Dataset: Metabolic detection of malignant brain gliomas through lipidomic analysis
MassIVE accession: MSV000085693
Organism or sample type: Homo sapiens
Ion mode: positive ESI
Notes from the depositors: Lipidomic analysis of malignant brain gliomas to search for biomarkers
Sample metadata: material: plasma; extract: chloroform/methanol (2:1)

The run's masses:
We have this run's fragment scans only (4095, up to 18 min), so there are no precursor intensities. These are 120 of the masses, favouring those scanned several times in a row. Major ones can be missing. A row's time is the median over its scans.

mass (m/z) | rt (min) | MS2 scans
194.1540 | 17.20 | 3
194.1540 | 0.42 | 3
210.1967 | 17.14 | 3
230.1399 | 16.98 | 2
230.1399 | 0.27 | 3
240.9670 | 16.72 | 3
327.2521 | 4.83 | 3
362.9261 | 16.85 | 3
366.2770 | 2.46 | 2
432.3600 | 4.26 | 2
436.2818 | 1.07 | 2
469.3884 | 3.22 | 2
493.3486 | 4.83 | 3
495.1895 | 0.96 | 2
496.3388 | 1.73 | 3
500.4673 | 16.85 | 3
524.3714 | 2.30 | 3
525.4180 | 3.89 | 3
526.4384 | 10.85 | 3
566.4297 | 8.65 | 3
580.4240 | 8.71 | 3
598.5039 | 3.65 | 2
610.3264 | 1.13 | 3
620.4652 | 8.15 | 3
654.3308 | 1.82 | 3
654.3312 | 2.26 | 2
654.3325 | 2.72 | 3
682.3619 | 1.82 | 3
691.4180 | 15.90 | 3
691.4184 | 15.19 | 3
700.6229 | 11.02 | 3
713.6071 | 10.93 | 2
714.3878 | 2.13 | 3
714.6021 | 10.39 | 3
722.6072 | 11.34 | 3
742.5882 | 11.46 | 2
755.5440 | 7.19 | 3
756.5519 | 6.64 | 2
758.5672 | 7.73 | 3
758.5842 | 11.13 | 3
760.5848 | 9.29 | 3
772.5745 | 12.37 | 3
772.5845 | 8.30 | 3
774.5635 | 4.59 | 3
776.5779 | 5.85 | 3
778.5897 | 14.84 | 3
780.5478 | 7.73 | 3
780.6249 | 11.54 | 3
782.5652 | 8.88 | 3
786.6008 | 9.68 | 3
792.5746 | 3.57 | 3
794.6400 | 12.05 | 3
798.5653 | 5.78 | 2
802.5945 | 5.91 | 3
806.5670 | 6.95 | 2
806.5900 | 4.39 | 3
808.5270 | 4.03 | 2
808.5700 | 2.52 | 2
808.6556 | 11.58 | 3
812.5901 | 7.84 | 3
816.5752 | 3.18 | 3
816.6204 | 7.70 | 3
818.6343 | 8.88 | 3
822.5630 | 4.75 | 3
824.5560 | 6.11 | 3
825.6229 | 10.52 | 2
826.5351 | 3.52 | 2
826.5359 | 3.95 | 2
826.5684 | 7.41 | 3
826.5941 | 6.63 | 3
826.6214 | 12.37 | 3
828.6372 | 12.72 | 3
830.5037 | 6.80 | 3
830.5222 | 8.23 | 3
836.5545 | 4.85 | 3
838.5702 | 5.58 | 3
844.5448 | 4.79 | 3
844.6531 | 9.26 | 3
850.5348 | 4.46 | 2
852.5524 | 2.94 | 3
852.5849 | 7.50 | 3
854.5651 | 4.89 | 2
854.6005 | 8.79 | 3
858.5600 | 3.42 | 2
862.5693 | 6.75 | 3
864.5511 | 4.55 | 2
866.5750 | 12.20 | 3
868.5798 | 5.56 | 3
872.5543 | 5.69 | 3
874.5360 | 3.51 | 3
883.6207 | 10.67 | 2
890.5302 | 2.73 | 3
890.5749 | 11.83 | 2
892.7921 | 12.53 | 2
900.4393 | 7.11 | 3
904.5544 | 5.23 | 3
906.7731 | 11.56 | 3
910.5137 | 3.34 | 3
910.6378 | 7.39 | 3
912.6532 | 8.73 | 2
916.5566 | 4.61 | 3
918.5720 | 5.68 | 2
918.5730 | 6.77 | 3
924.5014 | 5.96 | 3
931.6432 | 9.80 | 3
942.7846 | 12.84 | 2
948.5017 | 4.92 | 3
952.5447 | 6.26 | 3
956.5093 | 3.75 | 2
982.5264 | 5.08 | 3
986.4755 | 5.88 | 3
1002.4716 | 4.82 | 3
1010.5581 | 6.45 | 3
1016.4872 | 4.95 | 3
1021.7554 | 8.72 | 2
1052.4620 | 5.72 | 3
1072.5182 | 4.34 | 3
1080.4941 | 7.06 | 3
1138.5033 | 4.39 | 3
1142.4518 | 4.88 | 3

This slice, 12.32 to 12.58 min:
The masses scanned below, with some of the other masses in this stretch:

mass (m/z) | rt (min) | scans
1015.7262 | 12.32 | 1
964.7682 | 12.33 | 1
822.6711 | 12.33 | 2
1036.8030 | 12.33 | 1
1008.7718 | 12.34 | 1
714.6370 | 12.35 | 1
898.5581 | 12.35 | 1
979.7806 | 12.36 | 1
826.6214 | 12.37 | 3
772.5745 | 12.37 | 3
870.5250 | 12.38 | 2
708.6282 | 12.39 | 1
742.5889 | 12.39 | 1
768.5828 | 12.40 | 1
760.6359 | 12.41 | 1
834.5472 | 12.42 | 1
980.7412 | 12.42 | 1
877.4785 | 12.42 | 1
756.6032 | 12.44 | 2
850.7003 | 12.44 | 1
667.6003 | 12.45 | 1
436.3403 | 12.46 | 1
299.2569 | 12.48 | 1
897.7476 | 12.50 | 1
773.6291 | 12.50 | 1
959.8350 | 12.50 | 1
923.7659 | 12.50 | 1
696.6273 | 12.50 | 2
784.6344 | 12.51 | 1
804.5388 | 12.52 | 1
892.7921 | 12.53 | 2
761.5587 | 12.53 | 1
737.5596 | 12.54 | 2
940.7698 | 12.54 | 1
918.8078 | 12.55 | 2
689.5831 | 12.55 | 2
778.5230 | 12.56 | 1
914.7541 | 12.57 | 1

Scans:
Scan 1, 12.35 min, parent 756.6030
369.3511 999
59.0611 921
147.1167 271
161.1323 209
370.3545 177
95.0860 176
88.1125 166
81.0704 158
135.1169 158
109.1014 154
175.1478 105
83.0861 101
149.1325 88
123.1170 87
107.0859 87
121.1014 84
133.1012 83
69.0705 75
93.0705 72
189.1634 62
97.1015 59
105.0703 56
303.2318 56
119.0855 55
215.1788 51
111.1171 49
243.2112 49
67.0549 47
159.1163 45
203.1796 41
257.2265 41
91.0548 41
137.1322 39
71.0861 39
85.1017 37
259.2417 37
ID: Fragments with one fitting formula: 161.1323 C12H17+, 149.1325 C11H17+, 147.1167 C11H15+, 135.1169 C10H15+, 133.1012 C10H13+, 123.1170 C9H15+, 121.1014 C9H13+, 119.0855 C9H11+, 109.1014 C8H13+, 107.0859 C8H11+, 105.0703 C8H9+, 97.1015 C7H13+, 95.0860 C7H11+, 93.0705 C7H9+, 88.1125 C5H14N+, 83.0861 C6H11+, 81.0704 C6H9+, 69.0705 C5H9+, 59.0611 C2H7N2+. No formula scored well. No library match.

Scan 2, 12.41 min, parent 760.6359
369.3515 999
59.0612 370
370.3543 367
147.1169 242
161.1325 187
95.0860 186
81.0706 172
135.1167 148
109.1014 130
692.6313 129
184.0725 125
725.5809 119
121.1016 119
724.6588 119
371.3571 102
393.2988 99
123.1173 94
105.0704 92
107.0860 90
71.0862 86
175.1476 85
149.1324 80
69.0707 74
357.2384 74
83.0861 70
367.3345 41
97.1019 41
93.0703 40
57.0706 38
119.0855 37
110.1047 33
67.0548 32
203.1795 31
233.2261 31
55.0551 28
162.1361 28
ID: Fragments with one fitting formula: 161.1325 C12H17+, 149.1324 C11H17+, 147.1169 C11H15+, 135.1167 C10H15+, 123.1173 C9H15+, 121.1016 C9H13+, 109.1014 C8H13+, 107.0860 C8H11+, 105.0704 C8H9+, 95.0860 C7H11+, 83.0861 C6H11+, 81.0706 C6H9+, 71.0862 C5H11+, 69.0707 C5H9+, 59.0612 C2H7N2+. No formula scored well. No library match.

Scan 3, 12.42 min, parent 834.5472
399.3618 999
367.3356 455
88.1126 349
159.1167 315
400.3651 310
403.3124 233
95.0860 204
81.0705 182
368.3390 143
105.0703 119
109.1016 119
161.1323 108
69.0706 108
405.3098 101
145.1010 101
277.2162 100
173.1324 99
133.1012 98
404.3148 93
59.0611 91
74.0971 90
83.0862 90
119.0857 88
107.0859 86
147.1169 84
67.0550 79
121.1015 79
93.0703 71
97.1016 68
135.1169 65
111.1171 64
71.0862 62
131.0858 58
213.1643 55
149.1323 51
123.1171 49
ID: Fragments with one fitting formula: 173.1324 C13H17+, 161.1323 C12H17+, 159.1167 C12H15+, 149.1323 C11H17+, 147.1169 C11H15+, 145.1010 C11H13+, 135.1169 C10H15+, 133.1012 C10H13+, 131.0858 C10H11+, 121.1015 C9H13+, 119.0857 C9H11+, 111.1171 C8H15+, 109.1016 C8H13+, 107.0859 C8H11+, 105.0703 C8H9+, 97.1016 C7H13+, 95.0860 C7H11+, 93.0703 C7H9+, 88.1126 C5H14N+, 83.0862 C6H11+, 81.0705 C6H9+, 74.0971 C4H12N+, 71.0862 C5H11+, 69.0706 C5H9+, 67.0550 C5H7+, 59.0611 C2H7N2+. No formula scored well. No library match.

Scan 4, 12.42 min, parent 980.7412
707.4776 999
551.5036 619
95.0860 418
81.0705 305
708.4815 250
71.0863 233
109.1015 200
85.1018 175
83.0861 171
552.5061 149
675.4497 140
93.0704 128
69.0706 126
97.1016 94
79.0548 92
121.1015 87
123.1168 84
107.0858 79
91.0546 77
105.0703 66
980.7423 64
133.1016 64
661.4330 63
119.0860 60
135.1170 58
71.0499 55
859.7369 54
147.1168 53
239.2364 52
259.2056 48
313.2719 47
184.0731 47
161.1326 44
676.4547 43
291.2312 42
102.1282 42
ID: Fragments with one fitting formula: 147.1168 C11H15+, 135.1170 C10H15+, 133.1016 C10H13+, 123.1168 C9H15+, 121.1015 C9H13+, 119.0860 C9H11+, 109.1015 C8H13+, 107.0858 C8H11+, 105.0703 C8H9+, 97.1016 C7H13+, 95.0860 C7H11+, 93.0704 C7H9+, 91.0546 C7H7+, 85.1018 C6H13+, 83.0861 C6H11+, 81.0705 C6H9+, 79.0548 C6H7+, 71.0863 C5H11+, 71.0499 C4H7O+, 69.0706 C5H9+. No formula scored well. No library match.

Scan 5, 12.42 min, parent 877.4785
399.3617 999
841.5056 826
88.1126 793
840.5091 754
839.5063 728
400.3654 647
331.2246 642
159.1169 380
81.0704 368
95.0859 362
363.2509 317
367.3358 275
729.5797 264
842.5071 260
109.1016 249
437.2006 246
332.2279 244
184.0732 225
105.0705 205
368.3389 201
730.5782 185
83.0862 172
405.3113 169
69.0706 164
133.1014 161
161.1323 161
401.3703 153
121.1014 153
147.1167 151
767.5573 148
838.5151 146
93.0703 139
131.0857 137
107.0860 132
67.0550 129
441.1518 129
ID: Losses from the precursor: HCl to 841.5056. Fragments with one fitting formula: 161.1323 C12H17+, 159.1169 C12H15+, 147.1167 C11H15+, 133.1014 C10H13+, 131.0857 C10H11+, 121.1014 C9H13+, 109.1016 C8H13+, 107.0860 C8H11+, 105.0705 C8H9+, 95.0859 C7H11+, 93.0703 C7H9+, 88.1126 C5H14N+, 83.0862 C6H11+, 81.0704 C6H9+, 69.0706 C5H9+, 67.0550 C5H7+. No formula scored well. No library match.

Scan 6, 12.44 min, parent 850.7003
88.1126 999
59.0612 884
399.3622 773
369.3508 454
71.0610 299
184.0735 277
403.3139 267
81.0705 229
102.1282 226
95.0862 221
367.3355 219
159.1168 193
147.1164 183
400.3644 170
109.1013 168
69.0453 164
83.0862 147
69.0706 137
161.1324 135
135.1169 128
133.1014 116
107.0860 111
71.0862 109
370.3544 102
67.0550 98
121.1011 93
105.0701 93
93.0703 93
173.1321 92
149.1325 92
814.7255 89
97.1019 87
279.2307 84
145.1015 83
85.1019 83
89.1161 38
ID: Fragments with one fitting formula: 161.1324 C12H17+, 159.1168 C12H15+, 149.1325 C11H17+, 145.1015 C11H13+, 135.1169 C10H15+, 133.1014 C10H13+, 121.1011 C9H13+, 109.1013 C8H13+, 107.0860 C8H11+, 105.0701 C8H9+, 102.1282 C6H16N+, 97.1019 C7H13+, 95.0862 C7H11+, 93.0703 C7H9+, 88.1126 C5H14N+, 85.1019 C6H13+, 83.0862 C6H11+, 81.0705 C6H9+, 71.0862 C5H11+, 71.0610 C3H7N2+, 69.0706 C5H9+, 69.0453 C3H5N2+, 67.0550 C5H7+, 59.0612 C2H7N2+. No formula scored well. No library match.

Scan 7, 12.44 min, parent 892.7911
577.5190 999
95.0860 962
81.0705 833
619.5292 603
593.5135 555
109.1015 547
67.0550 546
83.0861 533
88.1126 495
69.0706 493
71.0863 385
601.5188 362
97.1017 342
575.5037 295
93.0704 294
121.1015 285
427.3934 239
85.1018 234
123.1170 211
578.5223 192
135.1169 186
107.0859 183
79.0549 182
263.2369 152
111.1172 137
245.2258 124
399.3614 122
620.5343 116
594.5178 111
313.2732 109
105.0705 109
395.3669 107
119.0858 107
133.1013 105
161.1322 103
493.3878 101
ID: Ion formula C55H106NO7+; adduct and structure open. Confidence 0.94.
Peak formulas, by exact mass: 619.5292 C39H71O5+ | 593.5135 C37H69O5+ | 577.5190 C37H69O4+ | 575.5037 C37H67O4+ | 493.3878 C30H53O5+ | 427.3934 C30H51O+ | 399.3614 C28H47O+ | 395.3669 C29H47+ | 313.2732 C19H37O3+ | 263.2369 C18H31O+ | 245.2258 C18H29+ | 161.1322 C12H17+ | 135.1169 C10H15+ | 133.1013 C10H13+ | 123.1170 C9H15+ | 121.1015 C9H13+ | 119.0858 C9H11+ | 111.1172 C8H15+ | 109.1015 C8H13+ | 107.0859 C8H11+ | 105.0705 C8H9+ | 97.1017 C7H13+ | 95.0860 C7H11+ | 93.0704 C7H9+ | 85.1018 C6H13+ | 83.0861 C6H11+ | 81.0705 C6H9+ | 79.0549 C6H7+ | 71.0863 C5H11+ | 69.0706 C5H9+ | 67.0550 C5H7+

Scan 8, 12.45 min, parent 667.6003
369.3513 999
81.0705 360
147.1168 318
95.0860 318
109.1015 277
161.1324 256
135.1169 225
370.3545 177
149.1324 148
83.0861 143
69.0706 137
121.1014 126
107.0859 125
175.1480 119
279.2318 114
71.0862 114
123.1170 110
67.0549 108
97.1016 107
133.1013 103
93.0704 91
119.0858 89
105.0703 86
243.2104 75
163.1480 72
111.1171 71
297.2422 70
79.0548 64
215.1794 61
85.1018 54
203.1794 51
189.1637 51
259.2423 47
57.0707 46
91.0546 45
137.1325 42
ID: Likely the lipid CE 18:1;O (C45H78O3, [M+H]+). Confidence 0.89.
Peak formulas, by exact mass: 369.3513 C27H45+ | 297.2422 C18H33O3+ | 279.2318 C18H31O2+ | 259.2423 C19H31+ | 243.2104 C18H27+ | 215.1794 C16H23+ | 203.1794 C15H23+ | 189.1637 C14H21+ | 175.1480 C13H19+ | 163.1480 C12H19+ | 161.1324 C12H17+ | 149.1324 C11H17+ | 147.1168 C11H15+ | 137.1325 C10H17+ | 135.1169 C10H15+ | 133.1013 C10H13+ | 123.1170 C9H15+ | 121.1014 C9H13+ | 119.0858 C9H11+ | 111.1171 C8H15+ | 109.1015 C8H13+ | 107.0859 C8H11+ | 105.0703 C8H9+ | 97.1016 C7H13+ | 95.0860 C7H11+ | 93.0704 C7H9+ | 91.0546 C7H7+ | 85.1018 C6H13+ | 83.0861 C6H11+ | 81.0705 C6H9+ | 79.0548 C6H7+ | 71.0862 C5H11+ | 69.0706 C5H9+ | 67.0549 C5H7+ | 57.0707 C4H9+

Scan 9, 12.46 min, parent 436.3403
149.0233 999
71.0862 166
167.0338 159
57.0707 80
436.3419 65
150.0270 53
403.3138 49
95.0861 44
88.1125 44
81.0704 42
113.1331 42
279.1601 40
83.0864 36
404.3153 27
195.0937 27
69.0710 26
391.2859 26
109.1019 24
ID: Ion C26H46NO4+, likely [M+NH4]+ of C26H42O4; structure open. Confidence 0.90.
Peak formulas, by exact mass: 436.3419 precursor | 279.1601 C16H23O4+ | 167.0338 C8H7O4+ | 149.0233 C8H5O3+ | 113.1331 C8H17+ | 95.0861 C7H11+ | 81.0704 C6H9+ | 71.0862 C5H11+ | 57.0707 C4H9+
Candidates for C26H42O4 [M+NH4]+, with the chance of each: Dinonyl phthalate, CCCCCCCCCOC(=O)c1ccccc1C(=O)OCCCCCCCCC 0.11 | Octyl decyl phthalate, CCCCCCCCCCOC(=O)c1ccccc1C(=O)OCCCCCCCC 0.05 | 1-O-heptyl 2-O-undecyl benzene-1,2-dicarboxylate, CCCCCCCCCCCOC(=O)c1ccccc1C(=O)OCCCCCCC 0.04 | bis(2-ethylheptyl) benzene-1,2-dicarboxylate, CCCCCC(CC)COC(=O)c1ccccc1C(=O)OCC(CC)CCCCC 0.03 | something else 0.77

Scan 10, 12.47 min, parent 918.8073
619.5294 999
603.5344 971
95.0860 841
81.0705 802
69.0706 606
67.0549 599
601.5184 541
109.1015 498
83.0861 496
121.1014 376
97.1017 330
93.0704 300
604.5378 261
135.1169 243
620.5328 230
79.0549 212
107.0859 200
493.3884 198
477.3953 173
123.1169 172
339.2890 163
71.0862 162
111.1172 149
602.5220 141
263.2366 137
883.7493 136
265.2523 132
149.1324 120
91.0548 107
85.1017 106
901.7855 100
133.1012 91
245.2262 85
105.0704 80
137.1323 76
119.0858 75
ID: Tentative composition C57H108NO7+.
Peak formulas, by exact mass: 901.7855 C57H105O7+ loss of NH3 | 619.5294 C39H71O5+ | 603.5344 C39H71O4+ | 601.5184 C39H69O4+ | 493.3884 C30H53O5+ | 477.3953 C30H53O4+ | 339.2890 C21H39O3+ | 265.2523 C18H33O+ | 263.2366 C18H31O+ | 245.2262 C18H29+ | 149.1324 C11H17+ | 137.1323 C10H17+ | 135.1169 C10H15+ | 133.1012 C10H13+ | 123.1169 C9H15+ | 121.1014 C9H13+ | 119.0858 C9H11+ | 111.1172 C8H15+ | 109.1015 C8H13+ | 107.0859 C8H11+ | 105.0704 C8H9+ | 97.1017 C7H13+ | 95.0860 C7H11+ | 93.0704 C7H9+ | 91.0548 C7H7+ | 85.1017 C6H13+ | 83.0861 C6H11+ | 81.0705 C6H9+ | 79.0549 C6H7+ | 71.0862 C5H11+ | 69.0706 C5H9+ | 67.0549 C5H7+

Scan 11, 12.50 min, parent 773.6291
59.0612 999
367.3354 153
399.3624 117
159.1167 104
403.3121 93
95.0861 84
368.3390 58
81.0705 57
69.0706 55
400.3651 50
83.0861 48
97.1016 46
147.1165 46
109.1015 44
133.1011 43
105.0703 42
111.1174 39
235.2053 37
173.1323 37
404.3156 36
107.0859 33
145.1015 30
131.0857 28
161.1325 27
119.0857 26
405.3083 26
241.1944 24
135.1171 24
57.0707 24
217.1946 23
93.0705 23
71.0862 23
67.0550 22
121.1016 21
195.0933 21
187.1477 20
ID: Fragments with one fitting formula: 159.1167 C12H15+, 95.0861 C7H11+, 81.0705 C6H9+, 69.0706 C5H9+, 59.0612 C2H7N2+. No formula scored well. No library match.

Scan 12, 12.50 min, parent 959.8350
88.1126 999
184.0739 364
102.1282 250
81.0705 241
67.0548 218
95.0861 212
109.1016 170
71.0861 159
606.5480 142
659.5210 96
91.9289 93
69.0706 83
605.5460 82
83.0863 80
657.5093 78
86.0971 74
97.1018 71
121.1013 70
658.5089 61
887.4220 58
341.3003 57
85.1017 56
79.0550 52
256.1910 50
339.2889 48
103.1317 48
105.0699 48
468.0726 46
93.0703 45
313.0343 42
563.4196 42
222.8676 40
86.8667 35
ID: Fragments with one fitting formula: 121.1013 C9H13+, 109.1016 C8H13+, 102.1282 C6H16N+, 97.1018 C7H13+, 95.0861 C7H11+, 88.1126 C5H14N+, 86.0971 C5H12N+, 85.1017 C6H13+, 83.0863 C6H11+, 81.0705 C6H9+, 79.0550 C6H7+, 71.0861 C5H11+, 69.0706 C5H9+, 67.0548 C5H7+. No formula scored well. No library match.

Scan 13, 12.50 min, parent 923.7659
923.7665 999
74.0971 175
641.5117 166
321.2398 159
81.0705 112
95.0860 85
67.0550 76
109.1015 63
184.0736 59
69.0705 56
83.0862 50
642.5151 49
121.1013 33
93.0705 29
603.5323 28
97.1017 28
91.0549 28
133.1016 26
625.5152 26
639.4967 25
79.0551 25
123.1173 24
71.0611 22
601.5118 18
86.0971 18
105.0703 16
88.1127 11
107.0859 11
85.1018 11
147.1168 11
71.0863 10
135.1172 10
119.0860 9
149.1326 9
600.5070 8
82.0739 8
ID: Fragments with one fitting formula: 147.1168 C11H15+, 135.1172 C10H15+, 133.1016 C10H13+, 123.1173 C9H15+, 121.1013 C9H13+, 119.0860 C9H11+, 109.1015 C8H13+, 107.0859 C8H11+, 105.0703 C8H9+, 97.1017 C7H13+, 95.0860 C7H11+, 93.0705 C7H9+, 91.0549 C7H7+, 88.1127 C5H14N+, 86.0971 C5H12N+, 85.1018 C6H13+, 83.0862 C6H11+, 81.0705 C6H9+, 79.0551 C6H7+, 74.0971 C4H12N+, 71.0863 C5H11+, 71.0611 C3H7N2+, 69.0705 C5H9+, 67.0550 C5H7+. No formula scored well. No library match.

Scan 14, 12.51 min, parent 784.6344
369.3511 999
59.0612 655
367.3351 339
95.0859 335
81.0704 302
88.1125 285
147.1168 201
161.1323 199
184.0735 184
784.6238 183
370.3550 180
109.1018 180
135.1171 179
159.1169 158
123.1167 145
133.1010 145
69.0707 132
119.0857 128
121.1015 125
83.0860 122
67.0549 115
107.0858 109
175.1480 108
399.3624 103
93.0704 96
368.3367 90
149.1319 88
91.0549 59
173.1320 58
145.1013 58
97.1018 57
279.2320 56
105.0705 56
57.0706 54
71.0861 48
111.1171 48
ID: Fragments with one fitting formula: 161.1323 C12H17+, 159.1169 C12H15+, 147.1168 C11H15+, 145.1013 C11H13+, 135.1171 C10H15+, 133.1010 C10H13+, 123.1167 C9H15+, 121.1015 C9H13+, 119.0857 C9H11+, 109.1018 C8H13+, 107.0858 C8H11+, 105.0705 C8H9+, 97.1018 C7H13+, 95.0859 C7H11+, 93.0704 C7H9+, 91.0549 C7H7+, 88.1125 C5H14N+, 83.0860 C6H11+, 81.0704 C6H9+, 69.0707 C5H9+, 67.0549 C5H7+, 59.0612 C2H7N2+, 57.0706 C4H9+. No formula scored well. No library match.

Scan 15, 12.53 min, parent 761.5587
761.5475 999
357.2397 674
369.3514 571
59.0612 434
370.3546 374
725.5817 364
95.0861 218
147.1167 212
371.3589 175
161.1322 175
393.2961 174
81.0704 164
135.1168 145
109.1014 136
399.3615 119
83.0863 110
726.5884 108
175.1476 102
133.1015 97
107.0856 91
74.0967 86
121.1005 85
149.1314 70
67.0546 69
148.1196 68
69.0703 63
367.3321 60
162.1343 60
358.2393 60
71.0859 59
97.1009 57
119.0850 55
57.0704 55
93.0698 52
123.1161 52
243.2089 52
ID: Tentative composition C44H78N2O6P+. Confidence 0.53.
Peak formulas, by exact mass: 369.3514 C27H45+ | 367.3321 C22H43N2O2+ | 358.2393 C22H32NO3+ | 243.2089 C13H27N2O2+ | 175.1476 C13H19+ | 161.1322 C12H17+ | 147.1167 C11H15+ | 135.1168 C10H15+ | 133.1015 C10H13+ | 123.1161 C9H15+ | 121.1005 C9H13+ | 119.0850 C9H11+ | 109.1014 C8H13+ | 107.0856 C8H11+ | 97.1009 C7H13+ | 95.0861 C7H11+ | 93.0698 C7H9+ | 83.0863 C6H11+ | 81.0704 C6H9+ | 74.0967 C4H12N+ | 71.0859 C5H11+ | 69.0703 C5H9+ | 67.0546 C5H7+ | 59.0612 C2H7N2+ | 57.0704 C4H9+

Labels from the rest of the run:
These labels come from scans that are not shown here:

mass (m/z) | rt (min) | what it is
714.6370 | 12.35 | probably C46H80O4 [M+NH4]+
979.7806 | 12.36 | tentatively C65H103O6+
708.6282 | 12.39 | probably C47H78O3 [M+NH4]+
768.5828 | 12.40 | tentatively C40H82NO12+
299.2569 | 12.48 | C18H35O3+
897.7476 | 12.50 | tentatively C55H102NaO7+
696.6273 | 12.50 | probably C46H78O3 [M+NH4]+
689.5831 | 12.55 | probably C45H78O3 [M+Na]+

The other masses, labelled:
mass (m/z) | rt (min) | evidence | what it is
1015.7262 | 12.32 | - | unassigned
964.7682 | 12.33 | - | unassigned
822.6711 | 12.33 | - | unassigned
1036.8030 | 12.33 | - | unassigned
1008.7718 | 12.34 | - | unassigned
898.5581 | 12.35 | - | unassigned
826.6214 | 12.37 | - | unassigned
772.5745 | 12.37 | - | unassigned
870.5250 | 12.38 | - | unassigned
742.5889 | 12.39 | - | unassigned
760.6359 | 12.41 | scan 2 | unassigned
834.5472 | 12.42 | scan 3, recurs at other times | unassigned (perhaps background, or a peak's tail)
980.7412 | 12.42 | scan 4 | unassigned
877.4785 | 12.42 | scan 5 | unassigned
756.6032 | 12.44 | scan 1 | unassigned
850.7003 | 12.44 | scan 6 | unassigned
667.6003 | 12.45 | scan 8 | likely CE 18:1;O, C45H78O3 [M+H]+
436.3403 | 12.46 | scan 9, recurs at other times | probably C26H42O4 [M+NH4]+ (perhaps background, or a peak's tail)
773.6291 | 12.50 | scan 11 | unassigned
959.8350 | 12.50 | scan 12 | unassigned
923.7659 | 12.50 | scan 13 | unassigned
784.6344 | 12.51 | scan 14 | unassigned
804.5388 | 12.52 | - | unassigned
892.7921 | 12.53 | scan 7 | C55H106NO7+
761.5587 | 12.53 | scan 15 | tentatively C44H78N2O6P+
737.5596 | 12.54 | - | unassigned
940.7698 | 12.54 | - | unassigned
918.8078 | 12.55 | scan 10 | tentatively C57H108NO7+
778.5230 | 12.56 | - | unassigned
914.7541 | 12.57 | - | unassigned